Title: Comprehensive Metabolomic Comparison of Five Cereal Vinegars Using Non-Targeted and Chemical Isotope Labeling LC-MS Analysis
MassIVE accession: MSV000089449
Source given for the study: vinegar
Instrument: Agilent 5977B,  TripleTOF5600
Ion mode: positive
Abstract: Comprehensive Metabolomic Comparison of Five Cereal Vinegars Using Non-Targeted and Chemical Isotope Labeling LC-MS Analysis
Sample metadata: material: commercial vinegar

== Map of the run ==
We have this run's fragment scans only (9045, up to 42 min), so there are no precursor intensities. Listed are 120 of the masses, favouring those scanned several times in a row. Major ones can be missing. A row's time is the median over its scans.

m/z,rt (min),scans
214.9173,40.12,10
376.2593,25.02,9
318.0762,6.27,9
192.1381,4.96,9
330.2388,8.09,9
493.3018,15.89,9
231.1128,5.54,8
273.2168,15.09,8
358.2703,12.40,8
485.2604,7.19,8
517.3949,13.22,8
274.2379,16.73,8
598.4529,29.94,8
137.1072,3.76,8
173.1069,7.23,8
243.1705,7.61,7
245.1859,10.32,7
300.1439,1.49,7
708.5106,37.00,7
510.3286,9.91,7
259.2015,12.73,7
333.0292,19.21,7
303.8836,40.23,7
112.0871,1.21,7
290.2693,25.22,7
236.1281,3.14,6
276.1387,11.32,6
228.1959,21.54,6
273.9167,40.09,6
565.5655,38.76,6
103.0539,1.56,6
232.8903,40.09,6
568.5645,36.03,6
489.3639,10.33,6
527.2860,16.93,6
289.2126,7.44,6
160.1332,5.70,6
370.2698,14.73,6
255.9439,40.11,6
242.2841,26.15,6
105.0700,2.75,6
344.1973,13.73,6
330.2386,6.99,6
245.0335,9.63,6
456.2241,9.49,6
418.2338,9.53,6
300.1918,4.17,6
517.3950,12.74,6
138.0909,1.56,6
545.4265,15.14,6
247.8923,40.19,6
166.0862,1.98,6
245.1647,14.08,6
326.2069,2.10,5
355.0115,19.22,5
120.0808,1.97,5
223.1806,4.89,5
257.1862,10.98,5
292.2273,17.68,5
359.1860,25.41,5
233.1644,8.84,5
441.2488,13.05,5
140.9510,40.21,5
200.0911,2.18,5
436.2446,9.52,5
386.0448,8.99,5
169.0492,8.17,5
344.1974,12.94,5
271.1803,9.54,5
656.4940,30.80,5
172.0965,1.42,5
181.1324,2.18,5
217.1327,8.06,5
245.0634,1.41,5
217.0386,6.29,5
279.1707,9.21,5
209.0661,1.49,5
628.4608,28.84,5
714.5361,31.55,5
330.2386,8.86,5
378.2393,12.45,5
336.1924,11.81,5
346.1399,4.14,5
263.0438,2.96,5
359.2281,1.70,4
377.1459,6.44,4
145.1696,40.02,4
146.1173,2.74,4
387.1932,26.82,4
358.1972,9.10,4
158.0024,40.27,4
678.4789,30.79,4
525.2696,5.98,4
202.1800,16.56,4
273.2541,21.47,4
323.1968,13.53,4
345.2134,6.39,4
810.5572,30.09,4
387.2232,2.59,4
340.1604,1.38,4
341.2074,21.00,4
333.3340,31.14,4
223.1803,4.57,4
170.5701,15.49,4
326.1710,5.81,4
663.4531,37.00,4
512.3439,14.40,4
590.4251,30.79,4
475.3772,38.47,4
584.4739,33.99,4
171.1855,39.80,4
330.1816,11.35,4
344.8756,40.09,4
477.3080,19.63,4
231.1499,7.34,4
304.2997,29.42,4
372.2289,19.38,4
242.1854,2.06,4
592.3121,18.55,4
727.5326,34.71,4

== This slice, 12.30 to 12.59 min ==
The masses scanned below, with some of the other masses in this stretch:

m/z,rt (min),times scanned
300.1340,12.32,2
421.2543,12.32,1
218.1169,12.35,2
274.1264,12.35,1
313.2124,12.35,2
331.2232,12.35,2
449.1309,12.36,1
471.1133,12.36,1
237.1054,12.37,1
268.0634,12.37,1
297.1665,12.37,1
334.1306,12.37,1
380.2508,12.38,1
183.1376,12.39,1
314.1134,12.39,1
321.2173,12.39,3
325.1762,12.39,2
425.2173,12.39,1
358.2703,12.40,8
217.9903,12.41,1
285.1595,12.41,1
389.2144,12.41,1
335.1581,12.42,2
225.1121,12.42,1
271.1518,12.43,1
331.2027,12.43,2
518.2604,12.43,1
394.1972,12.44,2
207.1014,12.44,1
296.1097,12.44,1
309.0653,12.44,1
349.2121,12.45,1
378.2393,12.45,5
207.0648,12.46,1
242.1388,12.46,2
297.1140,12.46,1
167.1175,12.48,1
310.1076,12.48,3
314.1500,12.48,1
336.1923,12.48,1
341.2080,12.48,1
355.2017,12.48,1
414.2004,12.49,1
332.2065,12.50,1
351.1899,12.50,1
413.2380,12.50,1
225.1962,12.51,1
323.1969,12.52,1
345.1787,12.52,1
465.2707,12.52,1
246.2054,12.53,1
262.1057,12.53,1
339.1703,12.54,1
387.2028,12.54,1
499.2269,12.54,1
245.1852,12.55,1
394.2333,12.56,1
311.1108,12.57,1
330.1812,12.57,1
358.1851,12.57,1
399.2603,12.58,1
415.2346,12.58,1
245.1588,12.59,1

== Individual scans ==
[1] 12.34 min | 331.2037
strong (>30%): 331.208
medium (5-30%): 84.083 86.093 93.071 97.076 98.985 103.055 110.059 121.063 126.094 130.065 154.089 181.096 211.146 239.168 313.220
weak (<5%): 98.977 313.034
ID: Fragments with one fitting formula: 103.055 C8H7+, 93.071 C7H9+. No formula scored well. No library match.

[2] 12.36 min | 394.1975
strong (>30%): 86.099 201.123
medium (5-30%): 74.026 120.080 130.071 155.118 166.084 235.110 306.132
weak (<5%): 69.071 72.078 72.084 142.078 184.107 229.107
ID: [M+H]+ of C19H27N3O6; a weak lead is Asp-Leu-Phe, CC(C)CC(NC(=O)C(N)CC(=O)O)C(=O)NC(Cc1ccccc1)C(=O)O or something close to it.
Annotated peaks:
  120.080 C8H10N+
  155.118 C8H15N2O+
  201.123 C9H17N2O3+
  229.107 C11H17O5+
  235.110 C12H15N2O3+
  306.132 C16H20NO5+

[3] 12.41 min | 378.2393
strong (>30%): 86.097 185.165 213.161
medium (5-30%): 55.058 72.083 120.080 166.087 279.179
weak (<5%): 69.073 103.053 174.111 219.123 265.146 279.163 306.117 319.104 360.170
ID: [M+H]+ of C20H31N3O4; a weak lead is Ile-Val-Phe, CCC(C)C(N)C(=O)NC(C(=O)NC(Cc1ccccc1)C(=O)O)C(C)C or something close to it. Likely class: Polypeptides.
Annotated peaks:
  86.097 C5H12N+
  166.087 C9H12NO2+
  185.165 C10H21N2O+
  213.161 C11H21N2O2+
Possible structures for C20H31N3O4 [M+H]+ (probability):
  0.44 Ile-Val-Phe, CCC(C)C(N)C(=O)NC(C(=O)NC(Cc1ccccc1)C(=O)O)C(C)C
  0.04 Leu-Val-Phe, CC(C)CC(N)C(=O)NC(C(=O)NC(Cc1ccccc1)C(=O)O)C(C)C
  0.03 Val-Ile-Phe, CCC(C)C(NC(=O)C(N)C(C)C)C(=O)NC(Cc1ccccc1)C(=O)O
  0.49 not listed

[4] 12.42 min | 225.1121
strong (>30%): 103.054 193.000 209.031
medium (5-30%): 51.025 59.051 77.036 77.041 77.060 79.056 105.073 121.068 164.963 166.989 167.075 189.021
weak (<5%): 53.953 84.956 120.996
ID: Best ion formula, uncertain: C12H17O4+. This ion alone may not settle the call. Some main peaks are unassigned, so the spectrum may be mixed.

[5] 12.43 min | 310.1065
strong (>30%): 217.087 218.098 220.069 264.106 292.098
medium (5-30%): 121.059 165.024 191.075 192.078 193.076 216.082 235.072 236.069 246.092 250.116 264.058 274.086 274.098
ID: Mass differences fit H2O to 292.098, 2 H2O to 274.086, CH2O2 + H2O to 246.092. No formula scored well. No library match.

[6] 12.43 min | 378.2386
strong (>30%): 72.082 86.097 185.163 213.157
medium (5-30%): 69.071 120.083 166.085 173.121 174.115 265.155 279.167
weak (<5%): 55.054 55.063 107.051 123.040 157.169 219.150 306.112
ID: Fragments with one fitting formula: 86.097 C5H12N+, 69.071 C5H9+. Often a marker: 86.097 (leucine or isoleucine immonium); isomers are possible. No formula scored well. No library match.

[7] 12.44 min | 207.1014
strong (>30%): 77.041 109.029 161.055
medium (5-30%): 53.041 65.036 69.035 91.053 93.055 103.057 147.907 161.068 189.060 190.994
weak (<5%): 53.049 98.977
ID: C12H15O3+; most likely C12H14O3 as [M+H]+. No structure assigned. Some main peaks are unassigned, so the spectrum may be mixed.

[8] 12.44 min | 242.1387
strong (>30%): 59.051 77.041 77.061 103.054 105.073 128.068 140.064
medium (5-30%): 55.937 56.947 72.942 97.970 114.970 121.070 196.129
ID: Ion formula C12H20NO4+; adduct and structure open. Some main peaks are unassigned, so the spectrum may be mixed.

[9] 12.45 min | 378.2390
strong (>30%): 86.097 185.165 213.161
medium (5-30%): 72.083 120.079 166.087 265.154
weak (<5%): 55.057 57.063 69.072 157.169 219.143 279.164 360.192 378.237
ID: [M+H]+ of C20H31N3O4; a weak lead is Ile-Val-Phe, CCC(C)C(N)C(=O)NC(C(=O)NC(Cc1ccccc1)C(=O)O)C(C)C or something close to it. Likely class: Polypeptides.
Annotated peaks:
  86.097 C5H12N+
  166.087 C9H12NO2+
  185.165 C10H21N2O+
  213.161 C11H21N2O2+
  265.154 C14H21N2O3+
  378.237 precursor
Possible structures for C20H31N3O4 [M+H]+ (probability):
  0.44 Ile-Val-Phe, CCC(C)C(N)C(=O)NC(C(=O)NC(Cc1ccccc1)C(=O)O)C(C)C
  0.04 Leu-Val-Phe, CC(C)CC(N)C(=O)NC(C(=O)NC(Cc1ccccc1)C(=O)O)C(C)C
  0.03 Val-Ile-Phe, CCC(C)C(NC(=O)C(N)C(C)C)C(=O)NC(Cc1ccccc1)C(=O)O
  0.49 not listed

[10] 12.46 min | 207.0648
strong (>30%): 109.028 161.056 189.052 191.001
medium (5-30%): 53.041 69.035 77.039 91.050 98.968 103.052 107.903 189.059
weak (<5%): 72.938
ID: C11H11O4+; most likely C11H10O4 as [M+H]+. No structure assigned.

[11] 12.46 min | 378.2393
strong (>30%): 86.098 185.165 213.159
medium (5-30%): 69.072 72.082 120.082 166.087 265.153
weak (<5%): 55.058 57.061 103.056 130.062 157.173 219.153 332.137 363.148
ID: [M+H]+ of C20H31N3O4; a weak lead is Ile-Val-Phe, CCC(C)C(N)C(=O)NC(C(=O)NC(Cc1ccccc1)C(=O)O)C(C)C or something close to it. Likely class: Polypeptides.
Annotated peaks:
  86.098 C5H12N+
  120.082 C8H10N+
  166.087 C9H12NO2+
  185.165 C10H21N2O+
  213.159 C11H21N2O2+
Possible structures for C20H31N3O4 [M+H]+ (probability):
  0.44 Ile-Val-Phe, CCC(C)C(N)C(=O)NC(C(=O)NC(Cc1ccccc1)C(=O)O)C(C)C
  0.04 Leu-Val-Phe, CC(C)CC(N)C(=O)NC(C(=O)NC(Cc1ccccc1)C(=O)O)C(C)C
  0.03 Val-Ile-Phe, CCC(C)C(NC(=O)C(N)C(C)C)C(=O)NC(Cc1ccccc1)C(=O)O
  0.49 not listed

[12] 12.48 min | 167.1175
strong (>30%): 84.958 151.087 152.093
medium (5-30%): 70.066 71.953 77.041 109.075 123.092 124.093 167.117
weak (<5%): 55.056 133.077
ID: Best ion formula, uncertain: C9H15N2O+. This spectrum alone may not be enough to confirm it.

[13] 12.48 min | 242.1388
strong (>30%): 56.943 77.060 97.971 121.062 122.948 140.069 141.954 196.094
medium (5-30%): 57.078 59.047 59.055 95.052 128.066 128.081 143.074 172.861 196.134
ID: Mass differences fit CH2O2 to 196.134. Fragments with one fitting formula: 77.060 C3H9O2+. No formula scored well. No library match.

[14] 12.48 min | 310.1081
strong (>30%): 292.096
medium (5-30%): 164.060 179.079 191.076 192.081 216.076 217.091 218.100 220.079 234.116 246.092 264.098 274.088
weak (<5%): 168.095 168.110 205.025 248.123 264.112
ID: Mass differences fit 2 H2O to 274.088, CH2O2 + H2O to 246.092. No formula scored well. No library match.

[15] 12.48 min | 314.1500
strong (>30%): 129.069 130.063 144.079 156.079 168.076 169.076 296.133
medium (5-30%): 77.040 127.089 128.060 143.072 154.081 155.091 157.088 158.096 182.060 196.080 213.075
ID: C17H20N3O3+; most likely C17H19N3O3 as [M+H]+. No structure assigned. Likely class: Indoles and derivatives.
Annotated peaks:
  77.040 C6H5+
  143.072 C10H9N+•
  158.096 C11H12N+
  168.076 C7H10N3O2+
  169.076 C11H9N2+
  182.060 C12H8NO+
Possible structures for C17H19N3O3 [M+H]+ (probability):
  0.38 CC1c2[nH]c3ccccc3c2CC2C(=O)N(CCO)CC(=O)N21
  0.07 COCC1c2[nH]c3ccccc3c2CC2C(=O)N(C)CC(=O)N21
  0.05 O=C1C2Cc3c([nH]c4ccccc34)CN2C(=O)CN1CCCO
  0.50 not listed

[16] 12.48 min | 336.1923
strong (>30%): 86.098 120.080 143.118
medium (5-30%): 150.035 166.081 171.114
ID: C17H26N3O4+; most likely C17H25N3O4 as [M+H]+. No structure assigned.
Annotated peaks:
  120.080 C8H10N+
  143.118 C7H15N2O+
  166.081 C4H12N3O4+
Possible structures for C17H25N3O4 [M+H]+ (probability):
  0.20 Gly-Leu-Phe, CC(C)CC(NC(=O)CN)C(=O)NC(Cc1ccccc1)C(=O)O
  0.05 Leu-Gly-Phe, CC(C)CC(N)C(=O)NCC(=O)NC(Cc1ccccc1)C(=O)O
  0.04 Val-Ala-Phe, CC(NC(=O)C(N)C(C)C)C(=O)NC(Cc1ccccc1)C(=O)O
  0.71 not listed

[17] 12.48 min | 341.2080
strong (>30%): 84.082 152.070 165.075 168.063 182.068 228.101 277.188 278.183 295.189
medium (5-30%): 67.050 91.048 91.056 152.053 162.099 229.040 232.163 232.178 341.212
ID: Best ion formula, uncertain: C17H29N2O5+. This ion alone may not settle the call.
Annotated peaks:
  84.082 C5H10N+
  152.070 C8H10NO2+
  165.075 C6H13O5+
  182.068 C8H10N2O3+•
  228.101 C14H14NO2+
  341.212 precursor

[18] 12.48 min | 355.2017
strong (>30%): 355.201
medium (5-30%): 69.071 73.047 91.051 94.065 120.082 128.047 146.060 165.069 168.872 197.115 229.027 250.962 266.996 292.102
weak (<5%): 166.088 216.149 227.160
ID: Best ion formula, uncertain: C21H27N2O3+.

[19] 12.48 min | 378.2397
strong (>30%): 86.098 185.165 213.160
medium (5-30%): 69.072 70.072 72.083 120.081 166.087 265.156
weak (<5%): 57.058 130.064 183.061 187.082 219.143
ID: [M+H]+ of C20H31N3O4; a weak lead is Ile-Val-Phe, CCC(C)C(N)C(=O)NC(C(=O)NC(Cc1ccccc1)C(=O)O)C(C)C or something close to it. Likely class: Polypeptides.
Annotated peaks:
  120.081 C8H10N+
  166.087 C9H12NO2+
  185.165 C10H21N2O+
  213.160 C11H21N2O2+
  265.156 C14H21N2O3+
Possible structures for C20H31N3O4 [M+H]+ (probability):
  0.44 Ile-Val-Phe, CCC(C)C(N)C(=O)NC(C(=O)NC(Cc1ccccc1)C(=O)O)C(C)C
  0.04 Leu-Val-Phe, CC(C)CC(N)C(=O)NC(C(=O)NC(Cc1ccccc1)C(=O)O)C(C)C
  0.03 Val-Ile-Phe, CCC(C)C(NC(=O)C(N)C(C)C)C(=O)NC(Cc1ccccc1)C(=O)O
  0.49 not listed

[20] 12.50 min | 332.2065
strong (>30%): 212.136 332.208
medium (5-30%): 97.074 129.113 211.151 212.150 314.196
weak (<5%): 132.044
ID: Mass differences fit H2O to 314.196. Fragments with one fitting formula: 129.113 C5H13N4+. No formula scored well. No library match.

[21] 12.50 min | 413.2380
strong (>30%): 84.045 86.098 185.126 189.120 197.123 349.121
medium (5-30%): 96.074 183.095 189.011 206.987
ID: Fragments with one fitting formula: 86.098 C5H12N+, 84.045 C4H6NO+. Often a marker: 86.098 (leucine or isoleucine immonium), 84.045 (glutamate or glutamine fragment); isomers are possible. No formula scored well. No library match.

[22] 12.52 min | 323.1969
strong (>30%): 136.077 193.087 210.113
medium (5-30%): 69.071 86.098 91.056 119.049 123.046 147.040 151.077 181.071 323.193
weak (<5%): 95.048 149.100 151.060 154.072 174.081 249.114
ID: C17H27N2O4+; most likely C17H26N2O4 as [M+H]+. No structure assigned. Likely class: Carboxylic acids and derivatives.
Annotated peaks:
  119.049 C8H7O+
  136.077 C8H10NO+
  147.040 C4H7N2O4+
  193.087 C11H13O3+
  210.113 C11H16NO3+

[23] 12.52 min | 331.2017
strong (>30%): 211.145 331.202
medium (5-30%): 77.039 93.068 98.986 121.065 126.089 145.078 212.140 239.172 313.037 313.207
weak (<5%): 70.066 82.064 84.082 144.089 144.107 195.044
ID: Best ion formula, uncertain: C19H27N2O3+.

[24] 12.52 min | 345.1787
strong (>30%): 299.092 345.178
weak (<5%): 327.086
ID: Comes out with scan 22, and the two masses fit one molecule, C17H26N2O4, as [M+H]+ there and [M+Na]+ here. The ion is then C17H26N2NaO4+.

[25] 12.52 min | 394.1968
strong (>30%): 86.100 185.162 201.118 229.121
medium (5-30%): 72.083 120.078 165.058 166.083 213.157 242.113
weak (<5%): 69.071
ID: Ion formula C19H28N3O6+; adduct and structure open. This scan alone may not settle the call. Some main peaks are unassigned, so the spectrum may be mixed.

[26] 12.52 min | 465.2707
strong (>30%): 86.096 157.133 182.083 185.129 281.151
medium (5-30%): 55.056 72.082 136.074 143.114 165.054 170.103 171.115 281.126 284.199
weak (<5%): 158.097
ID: C23H37N4O6+; most likely C23H36N4O6 as [M+H]+. No structure assigned. Likely class: Polypeptides.
Annotated peaks:
  72.082 C4H10N+
  86.096 C5H12N+
  157.133 C8H17N2O+
  158.097 C11H12N+
  165.054 C9H9O3+
  182.083 C12H10N2+•
  185.129 C9H17N2O2+
  281.151 C14H21N2O4+

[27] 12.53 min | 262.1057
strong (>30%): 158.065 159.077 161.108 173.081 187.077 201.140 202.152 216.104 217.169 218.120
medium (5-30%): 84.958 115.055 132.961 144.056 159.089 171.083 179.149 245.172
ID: No formula scored well. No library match.

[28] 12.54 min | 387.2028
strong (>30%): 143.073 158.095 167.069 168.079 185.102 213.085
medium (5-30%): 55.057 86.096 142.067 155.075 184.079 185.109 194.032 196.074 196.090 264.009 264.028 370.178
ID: Mass differences fit NH3 to 370.178. Fragments with one fitting formula: 86.096 C5H12N+. No formula scored well. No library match.

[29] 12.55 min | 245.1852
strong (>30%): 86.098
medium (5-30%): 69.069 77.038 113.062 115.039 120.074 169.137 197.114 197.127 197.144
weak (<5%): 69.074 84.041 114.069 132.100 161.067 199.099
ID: C12H25N2O3+; most likely C12H24N2O3 as [M+H]+. No structure assigned. Likely class: Carboxylic acids and derivatives.
Annotated peaks:
  69.069 C5H9+
  77.038 C6H5+
  86.098 C5H12N+
  115.039 C5H7O3+
Possible structures for C12H24N2O3 [M+H]+ (probability):
  0.15 Leucylleucine, CC(C)CC(N)C(=O)NC(CC(C)C)C(=O)O
  0.06 H-Leu-Ile-OH, CCC(C)C(NC(=O)C(N)CC(C)C)C(=O)O
  0.04 H-Ile-Leu-OH, CCC(C)C(N)C(=O)NC(CC(C)C)C(=O)O
  0.03 Isoleucylisoleucine, CCC(C)C(N)C(=O)NC(C(=O)O)C(C)CC
  0.72 not listed

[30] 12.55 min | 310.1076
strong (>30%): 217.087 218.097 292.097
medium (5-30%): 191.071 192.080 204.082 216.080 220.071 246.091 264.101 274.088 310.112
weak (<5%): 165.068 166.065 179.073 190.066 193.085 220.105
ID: C18H16NO4+; most likely C18H15NO4 as [M+H]+. No structure assigned.
Annotated peaks:
  190.066 C14H8N+
  191.071 C11H11O3+
  192.080 C14H10N+
  204.082 C15H10N+
  216.080 C16H10N+
  217.087 C13H13O3+
  218.097 C16H12N+
  246.091 C17H12NO+
  264.101 C17H14NO2+
  274.088 C18H12NO2+
  292.097 C18H14NO3+

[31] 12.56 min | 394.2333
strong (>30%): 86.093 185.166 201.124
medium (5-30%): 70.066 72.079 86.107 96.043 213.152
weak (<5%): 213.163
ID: C20H32N3O5+; most likely C20H31N3O5 as [M+H]+. No structure assigned. Likely class: Polypeptides.
Annotated peaks:
  70.066 C4H8N+
  185.166 C10H21N2O+
  201.124 C9H17N2O3+
  213.152 C15H19N+•
  213.163 C16H21+
Possible structures for C20H31N3O5 [M+H]+ (probability):
  0.24 Val-Ile-Tyr, CCC(C)C(NC(=O)C(N)C(C)C)C(=O)NC(Cc1ccc(O)cc1)C(=O)O
  0.04 Val-Leu-Tyr, CC(C)CC(NC(=O)C(N)C(C)C)C(=O)NC(Cc1ccc(O)cc1)C(=O)O
  0.72 not listed

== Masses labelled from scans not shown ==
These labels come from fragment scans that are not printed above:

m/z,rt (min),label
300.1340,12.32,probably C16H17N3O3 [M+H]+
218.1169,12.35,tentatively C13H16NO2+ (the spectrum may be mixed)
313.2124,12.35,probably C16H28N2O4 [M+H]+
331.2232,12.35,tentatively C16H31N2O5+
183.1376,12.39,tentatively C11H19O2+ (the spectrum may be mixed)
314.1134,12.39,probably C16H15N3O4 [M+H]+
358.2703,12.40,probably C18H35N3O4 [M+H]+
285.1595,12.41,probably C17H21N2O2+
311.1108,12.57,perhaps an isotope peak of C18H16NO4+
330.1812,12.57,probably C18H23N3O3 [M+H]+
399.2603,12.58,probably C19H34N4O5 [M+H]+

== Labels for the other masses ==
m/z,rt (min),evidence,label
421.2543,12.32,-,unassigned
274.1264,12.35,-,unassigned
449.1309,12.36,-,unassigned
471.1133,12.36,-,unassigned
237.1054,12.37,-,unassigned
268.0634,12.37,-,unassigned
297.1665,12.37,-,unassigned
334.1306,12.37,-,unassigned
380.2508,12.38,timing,probably [M+Na]+ of the molecule that gives 358.2703 (C18H35N3O4)
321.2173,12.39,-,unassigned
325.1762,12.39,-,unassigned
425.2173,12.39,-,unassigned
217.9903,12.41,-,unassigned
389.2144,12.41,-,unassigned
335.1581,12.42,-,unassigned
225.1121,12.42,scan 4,tentatively C12H17O4+ (the spectrum may be mixed)
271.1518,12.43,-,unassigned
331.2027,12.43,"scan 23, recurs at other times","tentatively C19H27N2O3+ (perhaps background, or a peak's tail)"
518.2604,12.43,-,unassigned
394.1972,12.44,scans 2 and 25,"tentatively Asp-Leu-Phe or an isomer, C19H27N3O6 [M+H]+"
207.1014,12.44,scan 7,probably C12H14O3 [M+H]+ (the spectrum may be mixed)
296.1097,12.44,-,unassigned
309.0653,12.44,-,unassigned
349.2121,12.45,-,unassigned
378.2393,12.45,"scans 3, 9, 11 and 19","tentatively Ile-Val-Phe or an isomer, C20H31N3O4 [M+H]+"
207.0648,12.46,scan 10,probably C11H10O4 [M+H]+
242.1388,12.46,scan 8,probably C12H20NO4+ (the spectrum may be mixed)
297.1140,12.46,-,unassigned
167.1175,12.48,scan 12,tentatively C9H15N2O+
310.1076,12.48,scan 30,probably C18H15NO4 [M+H]+
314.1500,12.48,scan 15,probably C17H19N3O3 [M+H]+
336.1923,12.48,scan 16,probably C17H25N3O4 [M+H]+
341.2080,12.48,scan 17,tentatively C17H29N2O5+
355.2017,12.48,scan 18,tentatively C21H27N2O3+
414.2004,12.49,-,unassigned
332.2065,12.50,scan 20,unassigned
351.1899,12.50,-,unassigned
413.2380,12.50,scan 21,unassigned
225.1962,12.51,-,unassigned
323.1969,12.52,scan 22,probably C17H26N2O4 [M+H]+
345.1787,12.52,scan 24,probably C17H26N2NaO4+
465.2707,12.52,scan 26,probably C23H36N4O6 [M+H]+
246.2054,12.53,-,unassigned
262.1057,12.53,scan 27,unassigned
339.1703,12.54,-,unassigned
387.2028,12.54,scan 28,unassigned
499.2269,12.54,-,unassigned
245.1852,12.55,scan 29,probably C12H24N2O3 [M+H]+
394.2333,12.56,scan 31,probably C20H31N3O5 [M+H]+
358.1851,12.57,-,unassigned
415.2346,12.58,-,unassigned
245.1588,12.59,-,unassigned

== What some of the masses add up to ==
- At 12.40 min, 2 masses probably come from one molecule, C18H35N3O4: 358.2703 [M+H]+ and 380.2508 [M+Na]+.